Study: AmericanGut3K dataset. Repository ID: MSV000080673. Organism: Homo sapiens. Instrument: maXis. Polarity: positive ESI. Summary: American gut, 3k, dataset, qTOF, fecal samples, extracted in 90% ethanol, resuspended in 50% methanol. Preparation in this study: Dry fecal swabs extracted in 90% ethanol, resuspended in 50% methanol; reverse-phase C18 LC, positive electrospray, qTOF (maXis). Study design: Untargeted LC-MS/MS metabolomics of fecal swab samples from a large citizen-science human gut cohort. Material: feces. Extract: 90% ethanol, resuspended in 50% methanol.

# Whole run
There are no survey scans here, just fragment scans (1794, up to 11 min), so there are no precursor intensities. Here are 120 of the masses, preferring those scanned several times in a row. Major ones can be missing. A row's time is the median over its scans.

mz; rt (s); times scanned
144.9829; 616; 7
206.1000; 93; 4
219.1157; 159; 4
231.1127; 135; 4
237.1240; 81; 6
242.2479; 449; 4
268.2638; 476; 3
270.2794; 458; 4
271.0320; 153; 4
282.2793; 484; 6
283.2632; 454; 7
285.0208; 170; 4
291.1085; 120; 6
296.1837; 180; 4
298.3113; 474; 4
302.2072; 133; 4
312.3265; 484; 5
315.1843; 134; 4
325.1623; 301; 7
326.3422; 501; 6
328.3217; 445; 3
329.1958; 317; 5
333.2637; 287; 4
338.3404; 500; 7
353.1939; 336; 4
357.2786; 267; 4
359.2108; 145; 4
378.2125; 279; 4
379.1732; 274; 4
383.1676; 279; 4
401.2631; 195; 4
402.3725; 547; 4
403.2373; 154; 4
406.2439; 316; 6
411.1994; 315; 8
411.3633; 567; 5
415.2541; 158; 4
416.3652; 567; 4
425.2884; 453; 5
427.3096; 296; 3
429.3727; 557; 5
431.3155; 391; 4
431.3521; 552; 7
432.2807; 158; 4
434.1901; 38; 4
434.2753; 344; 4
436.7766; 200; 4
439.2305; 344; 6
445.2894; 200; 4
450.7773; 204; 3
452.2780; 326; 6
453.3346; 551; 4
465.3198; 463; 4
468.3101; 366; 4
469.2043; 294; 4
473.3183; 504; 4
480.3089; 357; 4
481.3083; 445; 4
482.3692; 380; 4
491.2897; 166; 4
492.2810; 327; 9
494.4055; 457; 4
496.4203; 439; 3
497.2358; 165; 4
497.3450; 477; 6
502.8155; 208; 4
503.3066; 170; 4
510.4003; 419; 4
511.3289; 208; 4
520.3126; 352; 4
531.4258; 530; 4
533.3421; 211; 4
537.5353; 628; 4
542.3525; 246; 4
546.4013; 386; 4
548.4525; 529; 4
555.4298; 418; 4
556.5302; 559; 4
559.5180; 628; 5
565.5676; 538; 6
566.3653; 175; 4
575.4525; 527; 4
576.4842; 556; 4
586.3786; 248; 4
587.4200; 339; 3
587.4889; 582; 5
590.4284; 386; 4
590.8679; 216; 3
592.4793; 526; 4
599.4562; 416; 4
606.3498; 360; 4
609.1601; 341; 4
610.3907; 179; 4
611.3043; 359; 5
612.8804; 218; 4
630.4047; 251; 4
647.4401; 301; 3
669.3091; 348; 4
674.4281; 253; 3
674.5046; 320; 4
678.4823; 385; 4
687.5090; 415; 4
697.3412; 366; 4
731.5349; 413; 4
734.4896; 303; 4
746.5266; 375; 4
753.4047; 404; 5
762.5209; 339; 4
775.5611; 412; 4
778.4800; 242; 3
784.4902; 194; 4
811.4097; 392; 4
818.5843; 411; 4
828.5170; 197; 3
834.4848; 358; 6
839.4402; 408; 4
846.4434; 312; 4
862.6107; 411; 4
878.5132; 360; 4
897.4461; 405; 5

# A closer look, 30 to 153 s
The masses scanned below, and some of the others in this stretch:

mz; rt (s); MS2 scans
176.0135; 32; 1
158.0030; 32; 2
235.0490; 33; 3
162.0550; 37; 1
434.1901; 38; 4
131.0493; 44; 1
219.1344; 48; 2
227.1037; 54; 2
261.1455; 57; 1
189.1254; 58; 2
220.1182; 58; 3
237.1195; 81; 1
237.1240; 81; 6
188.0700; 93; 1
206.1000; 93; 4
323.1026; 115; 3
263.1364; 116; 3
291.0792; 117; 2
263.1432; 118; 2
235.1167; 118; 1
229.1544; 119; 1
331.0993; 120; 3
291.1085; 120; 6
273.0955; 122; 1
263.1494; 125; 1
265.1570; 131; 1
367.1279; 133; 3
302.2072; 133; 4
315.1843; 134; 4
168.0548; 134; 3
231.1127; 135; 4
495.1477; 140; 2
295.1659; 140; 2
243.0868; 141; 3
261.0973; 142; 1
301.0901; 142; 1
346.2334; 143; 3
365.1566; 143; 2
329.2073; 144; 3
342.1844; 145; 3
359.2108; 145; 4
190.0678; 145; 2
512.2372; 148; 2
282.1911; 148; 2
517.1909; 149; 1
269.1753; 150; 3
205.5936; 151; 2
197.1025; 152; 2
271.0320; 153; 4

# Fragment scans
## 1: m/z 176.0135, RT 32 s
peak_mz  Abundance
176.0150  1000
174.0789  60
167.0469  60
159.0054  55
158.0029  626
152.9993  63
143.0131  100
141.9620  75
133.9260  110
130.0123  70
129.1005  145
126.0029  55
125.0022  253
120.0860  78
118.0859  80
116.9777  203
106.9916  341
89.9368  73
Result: Neutral losses: H2O to 158.0029.

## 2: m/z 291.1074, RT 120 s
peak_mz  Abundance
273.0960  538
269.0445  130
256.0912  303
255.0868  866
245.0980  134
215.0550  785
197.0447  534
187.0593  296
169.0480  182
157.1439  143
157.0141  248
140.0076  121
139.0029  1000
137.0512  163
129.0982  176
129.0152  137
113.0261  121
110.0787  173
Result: Composition C12H19O8+; not identified further.
Structure candidates for C12H18O8 [M+H]+, most likely first:
- CC1(C)OC(C(=O)O)C(C2OC(C)(C)OC2C(=O)O)O1, p=14%
- other, p=86%
Annotated peaks:
- 187.0593: C8H11O5+
- 197.0447: C9H9O5+
- 215.0550: C9H11O6+ (C3H8O2 lost)
- 255.0868: C12H15O6+ (2 H2O lost)
- 273.0960: C12H17O7+ (H2O lost)

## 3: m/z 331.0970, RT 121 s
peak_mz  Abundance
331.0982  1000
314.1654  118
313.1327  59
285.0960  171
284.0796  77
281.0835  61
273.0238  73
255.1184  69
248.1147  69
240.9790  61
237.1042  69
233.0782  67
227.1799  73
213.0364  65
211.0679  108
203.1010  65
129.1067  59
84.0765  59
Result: Unknown.

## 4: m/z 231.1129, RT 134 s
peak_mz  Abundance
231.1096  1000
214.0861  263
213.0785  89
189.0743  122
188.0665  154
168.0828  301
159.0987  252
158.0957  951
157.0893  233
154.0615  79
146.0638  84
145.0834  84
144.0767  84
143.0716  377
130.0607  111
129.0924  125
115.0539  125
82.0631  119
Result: Neutral losses: NH3 to 214.0861. By mass alone: 158.0957 C11H12N+, 115.0539 C9H7+.

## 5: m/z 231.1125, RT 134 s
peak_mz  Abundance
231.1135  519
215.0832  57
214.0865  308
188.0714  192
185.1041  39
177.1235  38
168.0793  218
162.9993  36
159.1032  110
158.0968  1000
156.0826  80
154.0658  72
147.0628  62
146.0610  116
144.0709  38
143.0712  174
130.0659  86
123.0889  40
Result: [M+H]+ of C13H14N2O2, probably Tetrahydroharman-3-carboxylic acid, CC1NC(C(=O)O)Cc2c1[nH]c1ccccc21. This scan alone may not settle the call.
Structure candidates for C13H14N2O2 [M+H]+, most likely first:
- Tetrahydroharman-3-carboxylic acid, CC1NC(C(=O)O)Cc2c1[nH]c1ccccc21, p=80%
- other, p=20%
Annotated peaks:
- 154.0658: C11H8N+ (C2H7NO2 lost)
- 158.0968: C11H12N+ (C2H3NO2 lost)
- 168.0793: C12H10N+ (CH5NO2 lost)
- 188.0714: C11H10NO2+ (C2H5N lost)
- 214.0865: C13H12NO2+ (NH3 lost)
- 231.1135: C13H15N2O2+ precursor

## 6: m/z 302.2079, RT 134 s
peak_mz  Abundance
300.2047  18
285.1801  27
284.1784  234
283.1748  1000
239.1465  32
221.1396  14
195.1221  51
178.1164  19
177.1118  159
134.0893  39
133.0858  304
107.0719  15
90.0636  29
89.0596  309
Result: Probably not a sample metabolite as such: magnesium adduct ion, MgC16H31O2Na+.

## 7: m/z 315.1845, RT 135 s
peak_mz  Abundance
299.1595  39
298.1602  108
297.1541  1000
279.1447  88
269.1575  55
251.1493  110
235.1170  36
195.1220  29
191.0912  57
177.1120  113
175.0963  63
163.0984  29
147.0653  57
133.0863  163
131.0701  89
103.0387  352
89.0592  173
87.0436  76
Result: Probably not a sample metabolite as such: magnesium adduct ion, MgC15H31O3S+.

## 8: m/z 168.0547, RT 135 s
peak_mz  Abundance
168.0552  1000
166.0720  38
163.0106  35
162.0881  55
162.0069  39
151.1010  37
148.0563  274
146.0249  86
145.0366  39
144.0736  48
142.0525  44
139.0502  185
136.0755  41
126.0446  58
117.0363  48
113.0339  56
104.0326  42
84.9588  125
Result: Neutral losses: C2H2O to 126.0446.

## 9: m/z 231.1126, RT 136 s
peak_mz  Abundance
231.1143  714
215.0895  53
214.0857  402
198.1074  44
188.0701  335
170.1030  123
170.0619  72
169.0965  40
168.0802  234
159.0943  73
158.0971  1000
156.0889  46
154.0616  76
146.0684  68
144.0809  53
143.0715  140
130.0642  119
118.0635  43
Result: Neutral losses: NH3 to 214.0857. Candidate ion formulas, none certain: C13H15N2O2+ 0.97. The first would be C13H14N2O2 as [M+H]+. Under C13H15N2O2+: fragment formulas: 214.0857 C13H12NO2+, 188.0701 C11H10NO2+, 168.0802 C12H10N+, 158.0971 C11H12N+, 144.0809 C10H10N+, 130.0642 C9H8N+. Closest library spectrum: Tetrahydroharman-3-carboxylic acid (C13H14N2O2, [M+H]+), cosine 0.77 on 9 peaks; too weak to name it.

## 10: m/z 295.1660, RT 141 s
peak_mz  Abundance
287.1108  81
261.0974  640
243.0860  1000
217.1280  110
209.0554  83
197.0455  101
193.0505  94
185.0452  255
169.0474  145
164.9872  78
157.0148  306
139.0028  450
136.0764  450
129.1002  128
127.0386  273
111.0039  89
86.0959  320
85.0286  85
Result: Composition C15H23N2O4+; not identified further. This scan alone may not settle the call.

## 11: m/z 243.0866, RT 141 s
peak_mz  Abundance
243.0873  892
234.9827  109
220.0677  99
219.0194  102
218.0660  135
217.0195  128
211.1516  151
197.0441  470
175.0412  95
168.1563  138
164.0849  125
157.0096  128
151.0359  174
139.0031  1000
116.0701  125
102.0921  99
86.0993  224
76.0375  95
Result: Ion formula probably C11H15O6+. This scan alone may not settle the call.

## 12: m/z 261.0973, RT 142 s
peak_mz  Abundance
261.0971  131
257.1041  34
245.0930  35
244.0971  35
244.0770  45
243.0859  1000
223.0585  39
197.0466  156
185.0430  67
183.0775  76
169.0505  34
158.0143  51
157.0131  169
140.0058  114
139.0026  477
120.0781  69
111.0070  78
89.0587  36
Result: Ion C11H17O7+, likely [M+H]+ of C11H16O7; structure open.
Annotated peaks:
- 111.0070: C5H3O3+
- 157.0131: C6H5O5+
- 185.0430: C8H9O5+ (C3H8O2 lost)
- 243.0859: C11H15O6+ (H2O lost)
- 261.0971: C11H17O7+ precursor

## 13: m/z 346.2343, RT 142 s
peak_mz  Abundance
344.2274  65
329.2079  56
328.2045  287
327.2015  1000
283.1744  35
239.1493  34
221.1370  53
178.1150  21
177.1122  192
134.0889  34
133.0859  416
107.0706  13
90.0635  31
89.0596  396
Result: By mass alone: 89.0596 C4H9O2+. Often a marker: 89.0596 (polyethylene glycol unit); isomers are possible.

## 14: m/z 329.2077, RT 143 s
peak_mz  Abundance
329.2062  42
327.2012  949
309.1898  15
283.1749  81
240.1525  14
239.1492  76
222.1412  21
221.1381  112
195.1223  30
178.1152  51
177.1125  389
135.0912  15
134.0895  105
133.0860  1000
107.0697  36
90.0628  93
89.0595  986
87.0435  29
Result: By mass alone: 89.0595 C4H9O2+. Often a marker: 89.0595 (polyethylene glycol unit); isomers are possible.

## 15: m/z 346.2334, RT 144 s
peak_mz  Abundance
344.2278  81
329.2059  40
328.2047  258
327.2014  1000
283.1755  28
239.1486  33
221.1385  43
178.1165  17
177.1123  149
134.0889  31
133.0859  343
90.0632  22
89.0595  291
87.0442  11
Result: By mass alone: 89.0595 C4H9O2+. Often a marker: 89.0595 (polyethylene glycol unit); isomers are possible.

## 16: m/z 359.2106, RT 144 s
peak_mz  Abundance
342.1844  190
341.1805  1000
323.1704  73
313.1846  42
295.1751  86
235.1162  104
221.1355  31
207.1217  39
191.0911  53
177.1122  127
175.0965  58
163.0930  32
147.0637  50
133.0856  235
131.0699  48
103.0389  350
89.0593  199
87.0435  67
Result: Probably not a sample metabolite as such: magnesium adduct ion, MgC17H35O4S+.

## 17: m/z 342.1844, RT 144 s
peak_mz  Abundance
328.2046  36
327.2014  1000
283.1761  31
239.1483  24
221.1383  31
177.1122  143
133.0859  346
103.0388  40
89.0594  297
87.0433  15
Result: Probably not a sample metabolite as such: magnesium adduct ion, MgC18H28N3S+.

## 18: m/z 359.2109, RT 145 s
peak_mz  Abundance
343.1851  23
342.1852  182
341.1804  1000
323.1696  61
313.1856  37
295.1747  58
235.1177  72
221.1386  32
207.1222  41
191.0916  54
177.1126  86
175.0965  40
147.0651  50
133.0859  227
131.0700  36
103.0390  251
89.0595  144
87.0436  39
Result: Probably not a sample metabolite as such: magnesium adduct ion, MgC17H35O4S+.

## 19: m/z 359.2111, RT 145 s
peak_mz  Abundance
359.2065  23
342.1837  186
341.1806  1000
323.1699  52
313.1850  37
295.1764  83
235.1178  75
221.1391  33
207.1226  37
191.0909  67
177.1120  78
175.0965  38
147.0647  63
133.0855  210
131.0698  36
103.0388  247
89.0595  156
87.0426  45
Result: Probably not a sample metabolite as such: magnesium adduct ion, MgC17H35O4S+.

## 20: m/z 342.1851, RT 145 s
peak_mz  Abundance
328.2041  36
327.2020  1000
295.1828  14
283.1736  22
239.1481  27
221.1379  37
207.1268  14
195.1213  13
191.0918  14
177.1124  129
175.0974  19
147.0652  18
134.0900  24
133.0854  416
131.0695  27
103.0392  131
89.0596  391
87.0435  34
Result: Probably not a sample metabolite as such: magnesium adduct ion, MgC18H28N3S+.

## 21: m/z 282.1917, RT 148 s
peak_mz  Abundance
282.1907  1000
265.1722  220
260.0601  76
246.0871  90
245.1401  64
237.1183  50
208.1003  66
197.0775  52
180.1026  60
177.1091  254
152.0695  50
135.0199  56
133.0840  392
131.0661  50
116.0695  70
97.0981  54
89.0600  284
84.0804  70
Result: Composition C12H28NO6+; not identified further. This scan alone may not settle the call.

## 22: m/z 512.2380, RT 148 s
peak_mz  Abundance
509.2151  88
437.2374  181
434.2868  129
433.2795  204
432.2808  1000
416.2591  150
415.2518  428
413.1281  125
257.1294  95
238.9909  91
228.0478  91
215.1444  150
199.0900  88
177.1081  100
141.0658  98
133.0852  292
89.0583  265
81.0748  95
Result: Ion formula probably C18H42NO13S+. This scan alone may not settle the call.

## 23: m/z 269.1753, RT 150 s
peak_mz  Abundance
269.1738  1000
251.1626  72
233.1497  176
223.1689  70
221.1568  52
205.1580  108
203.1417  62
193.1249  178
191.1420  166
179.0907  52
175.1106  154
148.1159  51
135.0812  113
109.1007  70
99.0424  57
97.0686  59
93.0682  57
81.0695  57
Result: Composition C15H25O4+; not identified further.

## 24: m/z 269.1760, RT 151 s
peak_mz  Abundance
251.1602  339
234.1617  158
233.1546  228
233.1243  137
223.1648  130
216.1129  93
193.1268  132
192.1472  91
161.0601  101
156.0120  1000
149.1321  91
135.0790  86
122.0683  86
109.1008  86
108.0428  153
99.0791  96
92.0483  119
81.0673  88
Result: Composition C15H25O4+; not identified further. This scan alone may not settle the call. Much of the strong signal is not assigned to this ion.

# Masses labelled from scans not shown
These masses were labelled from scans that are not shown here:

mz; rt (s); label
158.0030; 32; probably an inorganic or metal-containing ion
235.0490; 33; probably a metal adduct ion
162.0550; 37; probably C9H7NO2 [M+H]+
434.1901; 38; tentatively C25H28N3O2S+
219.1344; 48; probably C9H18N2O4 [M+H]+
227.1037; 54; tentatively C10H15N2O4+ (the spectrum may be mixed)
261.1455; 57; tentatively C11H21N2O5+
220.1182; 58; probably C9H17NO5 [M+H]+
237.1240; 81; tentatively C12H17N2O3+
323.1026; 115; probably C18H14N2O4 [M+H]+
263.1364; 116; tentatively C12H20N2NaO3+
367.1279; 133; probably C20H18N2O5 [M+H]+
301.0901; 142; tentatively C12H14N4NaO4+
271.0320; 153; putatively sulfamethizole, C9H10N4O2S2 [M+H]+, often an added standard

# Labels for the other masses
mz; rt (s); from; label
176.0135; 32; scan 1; not assigned
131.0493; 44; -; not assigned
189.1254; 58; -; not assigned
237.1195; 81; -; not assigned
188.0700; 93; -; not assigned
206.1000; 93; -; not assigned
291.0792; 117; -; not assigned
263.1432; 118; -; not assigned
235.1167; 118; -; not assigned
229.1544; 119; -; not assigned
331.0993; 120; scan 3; not assigned
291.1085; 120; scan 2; C12H19O8+
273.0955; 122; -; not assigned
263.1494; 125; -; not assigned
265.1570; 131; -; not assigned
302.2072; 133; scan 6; probably a magnesium adduct ion
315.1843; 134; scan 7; probably a magnesium adduct ion, in a PEG-type series, so probably a contaminant
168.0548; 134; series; probably an ethoxylated polymer, one of a series with steps of C2H4O
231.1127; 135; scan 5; likely Tetrahydroharman-3-carboxylic acid, C13H14N2O2 [M+H]+
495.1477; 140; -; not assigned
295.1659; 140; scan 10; probably C15H23N2O4+
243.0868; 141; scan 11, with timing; probably [M+H-H2O]+ of the molecule that gives 261.0973 (C11H16O7)
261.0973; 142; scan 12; probably C11H16O7 [M+H]+
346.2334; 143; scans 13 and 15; not assigned
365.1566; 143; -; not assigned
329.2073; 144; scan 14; not assigned
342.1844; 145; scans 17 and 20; probably a magnesium adduct ion, in a PEG-type series, so probably a contaminant
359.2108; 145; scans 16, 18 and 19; probably a magnesium adduct ion, in a PEG-type series, so probably a contaminant
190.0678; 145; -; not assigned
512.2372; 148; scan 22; tentatively C18H42NO13S+
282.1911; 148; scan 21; probably C12H28NO6+
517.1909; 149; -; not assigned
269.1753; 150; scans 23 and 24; probably C15H25O4+
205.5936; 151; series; probably an ethoxylated polymer, one of a series with steps of C2H4O
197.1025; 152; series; probably an ethoxylated polymer, one of a series with steps of C2H4O

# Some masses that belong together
- At 142 s, 2 masses probably come from one molecule, C11H16O7: 261.0973 [M+H]+ and 243.0868 [M+H-H2O]+.